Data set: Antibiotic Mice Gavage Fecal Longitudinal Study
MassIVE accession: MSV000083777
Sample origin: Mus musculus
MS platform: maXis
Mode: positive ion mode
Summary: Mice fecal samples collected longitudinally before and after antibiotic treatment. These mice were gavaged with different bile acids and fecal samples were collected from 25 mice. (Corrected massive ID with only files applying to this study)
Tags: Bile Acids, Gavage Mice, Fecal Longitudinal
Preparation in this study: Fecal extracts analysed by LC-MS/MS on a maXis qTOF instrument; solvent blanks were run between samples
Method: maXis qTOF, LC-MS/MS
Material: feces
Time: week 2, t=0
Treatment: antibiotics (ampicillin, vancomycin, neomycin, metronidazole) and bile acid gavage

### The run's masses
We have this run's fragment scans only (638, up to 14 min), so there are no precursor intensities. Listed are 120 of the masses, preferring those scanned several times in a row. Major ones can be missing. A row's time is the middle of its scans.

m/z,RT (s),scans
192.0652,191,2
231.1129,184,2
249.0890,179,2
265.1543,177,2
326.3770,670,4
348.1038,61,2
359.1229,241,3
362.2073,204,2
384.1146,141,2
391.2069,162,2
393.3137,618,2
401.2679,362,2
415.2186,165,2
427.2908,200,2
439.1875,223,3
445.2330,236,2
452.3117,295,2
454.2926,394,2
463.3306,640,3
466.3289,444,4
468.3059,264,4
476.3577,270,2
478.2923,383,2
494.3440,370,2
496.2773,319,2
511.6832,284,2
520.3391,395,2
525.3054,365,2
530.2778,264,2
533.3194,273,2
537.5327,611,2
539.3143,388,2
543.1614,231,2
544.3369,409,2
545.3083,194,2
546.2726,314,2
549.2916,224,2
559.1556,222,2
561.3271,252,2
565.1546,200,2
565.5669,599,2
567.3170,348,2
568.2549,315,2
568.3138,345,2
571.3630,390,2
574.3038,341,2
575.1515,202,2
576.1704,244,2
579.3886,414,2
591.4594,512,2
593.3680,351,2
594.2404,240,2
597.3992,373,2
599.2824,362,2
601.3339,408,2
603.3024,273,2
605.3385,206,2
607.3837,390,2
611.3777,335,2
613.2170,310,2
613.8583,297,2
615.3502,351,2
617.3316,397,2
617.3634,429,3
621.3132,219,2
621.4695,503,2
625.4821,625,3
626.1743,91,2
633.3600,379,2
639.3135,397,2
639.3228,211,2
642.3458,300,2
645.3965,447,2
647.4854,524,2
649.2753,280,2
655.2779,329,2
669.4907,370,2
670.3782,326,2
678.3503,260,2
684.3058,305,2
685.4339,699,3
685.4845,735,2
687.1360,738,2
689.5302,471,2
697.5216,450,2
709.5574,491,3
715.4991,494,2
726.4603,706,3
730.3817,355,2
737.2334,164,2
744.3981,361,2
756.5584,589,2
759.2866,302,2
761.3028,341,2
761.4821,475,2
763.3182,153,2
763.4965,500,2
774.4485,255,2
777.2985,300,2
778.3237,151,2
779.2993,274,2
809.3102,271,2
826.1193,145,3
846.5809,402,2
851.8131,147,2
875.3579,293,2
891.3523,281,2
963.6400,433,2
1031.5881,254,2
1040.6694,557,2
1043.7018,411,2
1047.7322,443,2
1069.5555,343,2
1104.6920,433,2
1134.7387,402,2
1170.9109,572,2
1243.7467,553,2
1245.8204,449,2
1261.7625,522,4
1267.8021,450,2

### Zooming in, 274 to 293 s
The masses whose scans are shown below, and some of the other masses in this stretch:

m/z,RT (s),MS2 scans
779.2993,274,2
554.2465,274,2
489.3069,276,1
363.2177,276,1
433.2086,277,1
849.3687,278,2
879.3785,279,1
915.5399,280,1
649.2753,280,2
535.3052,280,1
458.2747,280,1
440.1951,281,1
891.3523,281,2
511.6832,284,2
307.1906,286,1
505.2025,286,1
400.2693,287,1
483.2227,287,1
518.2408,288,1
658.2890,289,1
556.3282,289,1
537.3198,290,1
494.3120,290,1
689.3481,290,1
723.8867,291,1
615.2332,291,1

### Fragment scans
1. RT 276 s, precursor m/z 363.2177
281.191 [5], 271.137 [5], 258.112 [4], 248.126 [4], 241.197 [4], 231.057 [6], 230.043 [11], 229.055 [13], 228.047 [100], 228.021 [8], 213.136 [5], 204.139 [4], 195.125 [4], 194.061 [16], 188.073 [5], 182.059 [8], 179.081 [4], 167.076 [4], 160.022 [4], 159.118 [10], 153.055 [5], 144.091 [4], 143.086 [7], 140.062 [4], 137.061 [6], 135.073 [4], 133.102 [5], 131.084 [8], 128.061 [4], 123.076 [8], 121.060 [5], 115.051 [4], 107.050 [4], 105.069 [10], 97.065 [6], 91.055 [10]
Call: Tentative composition C21H31O5+. This scan alone may not settle the call. Some main peaks are unassigned, so the spectrum may be mixed.

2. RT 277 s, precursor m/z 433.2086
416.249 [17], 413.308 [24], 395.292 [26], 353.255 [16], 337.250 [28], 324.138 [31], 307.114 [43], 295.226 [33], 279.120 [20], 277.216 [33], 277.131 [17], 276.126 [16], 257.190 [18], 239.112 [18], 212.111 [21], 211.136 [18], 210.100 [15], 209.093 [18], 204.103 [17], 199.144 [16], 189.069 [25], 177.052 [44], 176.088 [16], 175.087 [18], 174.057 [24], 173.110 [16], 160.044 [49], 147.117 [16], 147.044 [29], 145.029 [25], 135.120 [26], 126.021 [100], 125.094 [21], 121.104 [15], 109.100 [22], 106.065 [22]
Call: By mass alone: 147.117 C11H15+, 106.065 C7H8N+.

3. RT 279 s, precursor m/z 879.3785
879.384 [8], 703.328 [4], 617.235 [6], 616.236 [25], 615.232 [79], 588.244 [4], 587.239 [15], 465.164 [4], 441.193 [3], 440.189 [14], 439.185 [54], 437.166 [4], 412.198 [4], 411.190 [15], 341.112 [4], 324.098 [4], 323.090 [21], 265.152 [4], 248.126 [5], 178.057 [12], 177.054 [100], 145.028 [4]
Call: Likely formula C48H54N4O12 ([M+H]+, ion C48H55N4O12+). Confidence 0.74.
Peak assignments: 177.054 = C10H9O3+; 265.152 = C9H21N4O5+; 411.190 = C23H27N2O5+; 879.384 = C48H55N4O12+ (precursor)

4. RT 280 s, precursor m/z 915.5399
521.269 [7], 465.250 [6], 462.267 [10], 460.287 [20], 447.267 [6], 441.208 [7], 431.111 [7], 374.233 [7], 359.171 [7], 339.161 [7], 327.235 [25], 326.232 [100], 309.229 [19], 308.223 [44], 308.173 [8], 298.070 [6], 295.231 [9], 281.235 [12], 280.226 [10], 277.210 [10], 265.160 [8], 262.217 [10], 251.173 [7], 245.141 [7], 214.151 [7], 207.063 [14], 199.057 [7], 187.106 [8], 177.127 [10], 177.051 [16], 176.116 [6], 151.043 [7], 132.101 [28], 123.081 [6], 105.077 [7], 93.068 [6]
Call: Tentative composition C46H79N2O16+. This ion alone may not settle the call. Confidence 0.58.
Peak assignments: 123.081 = C8H11O+; 177.051 = C5H9N2O5+; 177.127 = C12H17O+; 199.057 = C4H11N2O7+; 262.217 = C17H28NO+; 265.160 = C19H21O+; 277.210 = C13H29N2O4+; 280.226 = C17H30NO2+; 298.070 = C16H12NO5+; 308.223 = C18H30NO3+; 326.232 = C18H32NO4+; 359.171 = C17H27O8+; 374.233 = C22H32NO4+; 447.267 = C33H35O+; 460.287 = C33H36N2+•; 462.267 = C22H40NO9+; 465.250 = C25H37O8+; 521.269 = C23H41N2O11+

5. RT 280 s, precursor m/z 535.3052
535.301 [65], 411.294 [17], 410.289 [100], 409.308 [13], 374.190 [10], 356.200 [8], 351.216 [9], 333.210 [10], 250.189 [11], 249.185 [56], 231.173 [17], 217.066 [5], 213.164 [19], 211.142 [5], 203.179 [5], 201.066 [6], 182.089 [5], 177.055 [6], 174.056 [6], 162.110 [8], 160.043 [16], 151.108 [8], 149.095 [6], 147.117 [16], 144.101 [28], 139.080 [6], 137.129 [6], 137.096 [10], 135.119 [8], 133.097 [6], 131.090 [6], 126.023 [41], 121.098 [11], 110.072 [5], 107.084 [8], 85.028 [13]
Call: Likely formula C25H46N2O8S ([M+H]+, ion C25H47N2O8S+). Confidence 0.79.
Peak assignments: 85.028 = C4H5O2+; 121.098 = C4H13N2O2+; 126.023 = C2H8NO3S+; 131.090 = C7H15S+; 133.097 = C5H13N2O2+; 137.096 = C9H13O+; 144.101 = C7H14NO2+; 147.117 = C11H15+; 149.095 = C10H13O+; 151.108 = C5H15N2O3+; 160.043 = C6H10NO2S+; 174.056 = C10H8NO2+; 177.055 = C10H9O3+; 201.066 = C11H9N2O2+; 203.179 = C15H23+; 213.164 = C16H21+; 249.185 = C16H25O2+; 333.210 = C17H33O4S+; 351.216 = C20H31O5+; 374.190 = C22H30O3S+•; 410.289 = C23H40NO5+; 535.301 = C25H47N2O8S+ (precursor)
Ranked candidates for C25H46N2O8S [M+H]+: 22% C[N+](C)(C)CC(CC(=O)[O-])OC(=O)CCCCCCCC=CCCCCCC(=O)NCCS(=O)(=O)O (in silico); 78% something else

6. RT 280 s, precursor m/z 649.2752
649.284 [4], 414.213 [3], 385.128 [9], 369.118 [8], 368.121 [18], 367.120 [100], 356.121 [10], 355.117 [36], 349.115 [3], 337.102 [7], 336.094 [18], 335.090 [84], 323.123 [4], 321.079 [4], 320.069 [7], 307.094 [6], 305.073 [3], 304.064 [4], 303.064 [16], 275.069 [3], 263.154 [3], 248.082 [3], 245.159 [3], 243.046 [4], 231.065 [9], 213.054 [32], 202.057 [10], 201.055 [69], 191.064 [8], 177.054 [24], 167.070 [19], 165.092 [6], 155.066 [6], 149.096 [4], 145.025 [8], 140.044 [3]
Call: Likely formula C35H40N2O10 ([M+H]+, ion C35H41N2O10+). Confidence 0.84.
Peak assignments: 145.025 = C4H5N2O4+; 149.096 = C10H13O+; 155.066 = C3H11N2O5+; 167.070 = C9H11O3+; 177.054 = C10H9O3+; 201.055 = C12H9O3+; 213.054 = C13H9O3+; 231.065 = C13H11O4+; 243.046 = C5H11N2O9+; 303.064 = C19H11O4+; 307.094 = C14H15N2O6+; 323.123 = C15H19N2O6+; 335.090 = C20H15O5+; 355.117 = C20H19O6+; 367.120 = C24H17NO3+•; 369.118 = C17H21O9+; 385.128 = C21H21O7+
Ranked candidates for C35H40N2O10 [M+H]+: 10% COc1cc(C=CC(=O)NCCCCNC(=O)C=Cc2cc(OC)c3c(c2)C(CO)C(c2cc(OC)c(O)c(OC)c2)O3)ccc1O (in silico); 90% something else

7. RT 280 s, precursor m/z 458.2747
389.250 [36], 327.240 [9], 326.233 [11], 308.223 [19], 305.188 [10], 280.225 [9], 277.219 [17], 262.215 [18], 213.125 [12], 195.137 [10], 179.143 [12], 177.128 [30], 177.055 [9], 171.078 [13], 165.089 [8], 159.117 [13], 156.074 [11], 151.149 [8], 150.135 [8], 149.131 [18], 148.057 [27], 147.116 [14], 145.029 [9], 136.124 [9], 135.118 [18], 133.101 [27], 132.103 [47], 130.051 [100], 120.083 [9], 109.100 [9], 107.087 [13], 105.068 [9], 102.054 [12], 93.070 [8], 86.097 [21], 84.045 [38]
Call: Ion formula C23H40NO8+; adduct and structure open. This scan alone may not settle the call.

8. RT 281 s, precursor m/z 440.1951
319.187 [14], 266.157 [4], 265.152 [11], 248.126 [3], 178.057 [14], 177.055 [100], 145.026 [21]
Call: Reads as metal adduct ion. Confidence 0.59.

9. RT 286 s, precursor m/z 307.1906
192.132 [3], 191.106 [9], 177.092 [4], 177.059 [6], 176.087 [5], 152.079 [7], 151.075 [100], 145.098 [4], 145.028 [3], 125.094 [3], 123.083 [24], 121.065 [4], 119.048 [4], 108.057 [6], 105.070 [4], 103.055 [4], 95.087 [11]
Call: Tentatively 5'-Carboxy-gamma-chromanol, Cc1c(O)cc2c(c1C)OC(C)(CCCC(C)C(=O)O)CC2 (C18H26O4, [M+H]+). Confidence 0.56.
Peak assignments: 105.070 = C8H9+; 151.075 = C9H11O2+; 177.092 = C11H13O2+; 191.106 = C12H15O2+
Ranked candidates for C18H26O4 [M+H]+: 56% 5'-Carboxy-gamma-chromanol, Cc1c(O)cc2c(c1C)OC(C)(CCCC(C)C(=O)O)CC2; 3% Cc1cc(O)c(C)c2c1OC(C)(CCCC(C)C(=O)O)CC2 (in silico); 41% something else

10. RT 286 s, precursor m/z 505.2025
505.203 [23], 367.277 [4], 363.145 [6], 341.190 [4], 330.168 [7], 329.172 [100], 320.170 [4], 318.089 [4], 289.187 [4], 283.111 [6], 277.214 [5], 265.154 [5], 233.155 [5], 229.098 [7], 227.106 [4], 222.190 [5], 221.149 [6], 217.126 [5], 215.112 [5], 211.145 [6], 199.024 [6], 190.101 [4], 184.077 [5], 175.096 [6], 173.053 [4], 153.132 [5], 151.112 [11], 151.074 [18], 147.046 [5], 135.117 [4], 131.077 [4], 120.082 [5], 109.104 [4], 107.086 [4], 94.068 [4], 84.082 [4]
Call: Ion formula C24H34NaO10+; adduct and structure open. This scan alone may not settle the call. Confidence 0.90.
Peak assignments: 107.086 = C8H11+; 135.117 = C10H15+; 151.112 = C10H15O+; 175.096 = C8H15O4+; 199.024 = C8H7O6+; 227.106 = C15H15O2+; 277.214 = C16H30NaO2+; 329.172 = C18H26NaO4+; 363.145 = C19H23O7+; 505.203 = C24H34NaO10+ (precursor)

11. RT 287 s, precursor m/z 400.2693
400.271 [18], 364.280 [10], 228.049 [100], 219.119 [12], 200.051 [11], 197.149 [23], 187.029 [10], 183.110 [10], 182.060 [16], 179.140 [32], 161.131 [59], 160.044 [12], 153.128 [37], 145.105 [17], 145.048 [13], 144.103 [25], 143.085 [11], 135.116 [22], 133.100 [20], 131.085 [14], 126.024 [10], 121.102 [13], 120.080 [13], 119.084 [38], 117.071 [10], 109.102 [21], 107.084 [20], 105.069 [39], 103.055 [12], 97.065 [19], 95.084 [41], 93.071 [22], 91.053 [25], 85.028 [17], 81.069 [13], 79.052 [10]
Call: Tentative composition C21H38NO6+. This scan alone may not settle the call.

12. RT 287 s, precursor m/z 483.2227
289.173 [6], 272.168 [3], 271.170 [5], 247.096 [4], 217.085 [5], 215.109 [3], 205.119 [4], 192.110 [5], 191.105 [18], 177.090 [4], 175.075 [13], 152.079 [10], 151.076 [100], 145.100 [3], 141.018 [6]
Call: Likely formula C24H34O10 ([M+H]+, ion C24H35O10+). Confidence 0.89.
Peak assignments: 141.018 = C6H5O4+; 151.076 = C9H11O2+; 175.075 = C11H11O2+; 217.085 = C13H13O3+; 271.170 = C18H23O2+

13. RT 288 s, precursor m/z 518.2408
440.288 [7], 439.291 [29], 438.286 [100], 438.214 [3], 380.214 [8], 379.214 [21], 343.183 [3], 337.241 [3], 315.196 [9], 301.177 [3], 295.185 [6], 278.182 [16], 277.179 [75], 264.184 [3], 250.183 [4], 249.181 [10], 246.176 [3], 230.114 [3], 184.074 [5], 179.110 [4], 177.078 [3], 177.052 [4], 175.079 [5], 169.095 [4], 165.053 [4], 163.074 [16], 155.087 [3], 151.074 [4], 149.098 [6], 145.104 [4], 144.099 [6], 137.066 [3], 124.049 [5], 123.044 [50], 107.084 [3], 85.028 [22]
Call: Likely formula C24H39NO9S ([M+H]+, ion C24H40NO9S+). Confidence 0.80.
Peak assignments: 85.028 = C4H5O2+; 123.044 = C7H7O2+; 145.104 = C8H17S+; 149.098 = C7H17OS+; 175.079 = C8H15O2S+; 277.179 = C17H25O3+; 315.196 = C20H27O3+; 438.286 = C24H40NO6+ (loss of SO3)
Ranked candidates for C24H39NO9S [M+H]+: 22% C[N+](C)(C)CC(CC(=O)[O-])OC(=O)CCCCCCCCCCc1cc(O)cc(OS(=O)(=O)O)c1 (in silico); 78% something else

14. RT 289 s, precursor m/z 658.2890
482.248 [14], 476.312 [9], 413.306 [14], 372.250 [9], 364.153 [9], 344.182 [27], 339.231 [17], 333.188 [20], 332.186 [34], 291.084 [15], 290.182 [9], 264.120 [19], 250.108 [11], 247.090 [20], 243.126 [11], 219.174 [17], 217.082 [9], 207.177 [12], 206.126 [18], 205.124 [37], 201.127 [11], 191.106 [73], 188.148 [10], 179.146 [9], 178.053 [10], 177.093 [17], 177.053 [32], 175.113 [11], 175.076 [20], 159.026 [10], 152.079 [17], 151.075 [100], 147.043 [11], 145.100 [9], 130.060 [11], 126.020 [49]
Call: By mass alone: 145.100 C11H13+.

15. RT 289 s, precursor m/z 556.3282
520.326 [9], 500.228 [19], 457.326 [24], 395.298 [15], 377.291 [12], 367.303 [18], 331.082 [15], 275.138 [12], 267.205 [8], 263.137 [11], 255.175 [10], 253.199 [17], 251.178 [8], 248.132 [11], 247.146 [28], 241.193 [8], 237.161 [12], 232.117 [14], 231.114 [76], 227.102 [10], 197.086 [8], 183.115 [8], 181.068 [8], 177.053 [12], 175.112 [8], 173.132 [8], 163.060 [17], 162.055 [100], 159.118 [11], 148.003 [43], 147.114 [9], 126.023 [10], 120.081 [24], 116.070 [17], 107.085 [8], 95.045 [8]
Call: Likely formula C29H49NO7S ([M+H]+, ion C29H50NO7S+). Confidence 0.71. Likely class: Steroids and steroid derivatives. This scan alone may not settle the call.
Peak assignments: 107.085 = C8H11+; 116.070 = C5H10NO2+; 120.081 = C8H10N+; 162.055 = C9H8NO2+; 173.132 = C13H17+; 175.112 = C12H15O+; 181.068 = C10H13OS+; 248.132 = C11H22NO3S+; 251.178 = C19H23+; 253.199 = C16H29S+; 255.175 = C18H23O+; 367.303 = C23H43OS+; 377.291 = C20H41O6+; 520.326 = C29H46NO7+

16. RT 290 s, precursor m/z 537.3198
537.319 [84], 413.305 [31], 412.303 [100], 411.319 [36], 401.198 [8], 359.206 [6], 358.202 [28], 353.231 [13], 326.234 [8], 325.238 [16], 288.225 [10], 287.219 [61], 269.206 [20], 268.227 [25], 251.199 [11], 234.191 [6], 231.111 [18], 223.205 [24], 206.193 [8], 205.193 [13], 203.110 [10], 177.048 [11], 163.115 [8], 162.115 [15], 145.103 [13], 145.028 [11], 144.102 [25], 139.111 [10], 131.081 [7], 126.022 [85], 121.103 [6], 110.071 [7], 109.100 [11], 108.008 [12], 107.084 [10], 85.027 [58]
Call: Likely formula C25H48N2O8S ([M+H]+, ion C25H49N2O8S+). Confidence 0.91. Likely class: Fatty Acyls.
Peak assignments: 109.100 = C8H13+; 126.022 = C2H8NO3S+; 131.081 = C5H11N2O2+; 139.111 = C9H15O+; 144.102 = C7H14NO2+; 145.028 = C9H5O2+; 162.115 = C10H14N2+•; 163.115 = C8H19OS+; 177.048 = C9H9N2S+; 203.110 = C10H19O2S+; 223.205 = C15H27O+; 251.199 = C16H27O2+; 268.227 = C16H30NO2+; 269.206 = C15H29N2S+; 325.238 = C19H33O4+; 326.234 = C18H32NO4+; 353.231 = C20H33O5+; 537.319 = C25H49N2O8S+ (precursor)
Ranked candidates for C25H48N2O8S [M+H]+: 22% C[N+](C)(C)CC(CC(=O)[O-])OC(=O)CCCCCCCCCCCCCCC(=O)NCCS(=O)(=O)O (in silico); 78% something else

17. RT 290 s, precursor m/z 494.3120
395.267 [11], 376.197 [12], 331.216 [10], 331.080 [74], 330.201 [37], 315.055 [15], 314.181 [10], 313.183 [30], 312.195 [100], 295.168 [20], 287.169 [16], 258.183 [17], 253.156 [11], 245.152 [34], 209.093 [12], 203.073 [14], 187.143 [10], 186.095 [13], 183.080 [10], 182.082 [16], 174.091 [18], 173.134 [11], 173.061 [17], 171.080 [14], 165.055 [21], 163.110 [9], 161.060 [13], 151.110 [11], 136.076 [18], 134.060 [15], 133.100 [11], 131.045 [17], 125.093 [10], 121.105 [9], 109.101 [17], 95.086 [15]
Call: Tentative composition C27H44NO7+. This scan alone may not settle the call.

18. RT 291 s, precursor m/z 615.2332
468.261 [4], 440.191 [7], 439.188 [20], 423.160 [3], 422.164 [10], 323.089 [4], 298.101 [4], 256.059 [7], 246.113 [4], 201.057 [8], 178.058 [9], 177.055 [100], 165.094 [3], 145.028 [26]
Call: Tentative composition C34H35N2O9+. Confidence 0.66.
Peak assignments: 145.028 = C9H5O2+; 177.055 = C10H9O3+; 246.113 = C14H16NO3+; 256.059 = C14H10NO4+

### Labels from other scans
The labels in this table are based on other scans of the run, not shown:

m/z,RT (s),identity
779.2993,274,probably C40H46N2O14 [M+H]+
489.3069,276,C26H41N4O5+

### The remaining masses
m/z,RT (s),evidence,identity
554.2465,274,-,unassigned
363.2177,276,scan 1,tentatively C21H31O5+ (the spectrum may be mixed)
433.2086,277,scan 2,unassigned
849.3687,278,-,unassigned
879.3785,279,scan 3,probably C48H54N4O12 [M+H]+
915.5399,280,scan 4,tentatively C46H79N2O16+
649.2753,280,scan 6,probably C35H40N2O10 [M+H]+
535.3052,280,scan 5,probably C25H46N2O8S [M+H]+
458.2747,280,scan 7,probably C23H40NO8+
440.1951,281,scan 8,probably a metal adduct ion
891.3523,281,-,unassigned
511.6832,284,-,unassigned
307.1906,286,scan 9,"tentatively 5'-Carboxy-gamma-chromanol, C18H26O4 [M+H]+"
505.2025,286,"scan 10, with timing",probably [M+Na]+ of the molecule that gives 483.2227 (C24H34O10)
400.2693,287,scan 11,tentatively C21H38NO6+
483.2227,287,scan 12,probably C24H34O10 [M+H]+
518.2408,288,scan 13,probably C24H39NO9S [M+H]+
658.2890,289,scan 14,unassigned
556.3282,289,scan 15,probably C29H49NO7S [M+H]+
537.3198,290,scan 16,probably C25H48N2O8S [M+H]+
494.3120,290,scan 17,tentatively C27H44NO7+
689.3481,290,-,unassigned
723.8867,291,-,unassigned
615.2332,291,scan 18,tentatively C34H35N2O9+

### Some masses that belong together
- At 287 s, 2 masses probably come from one molecule, C24H34O10: 483.2227 [M+H]+ and 505.2025 [M+Na]+.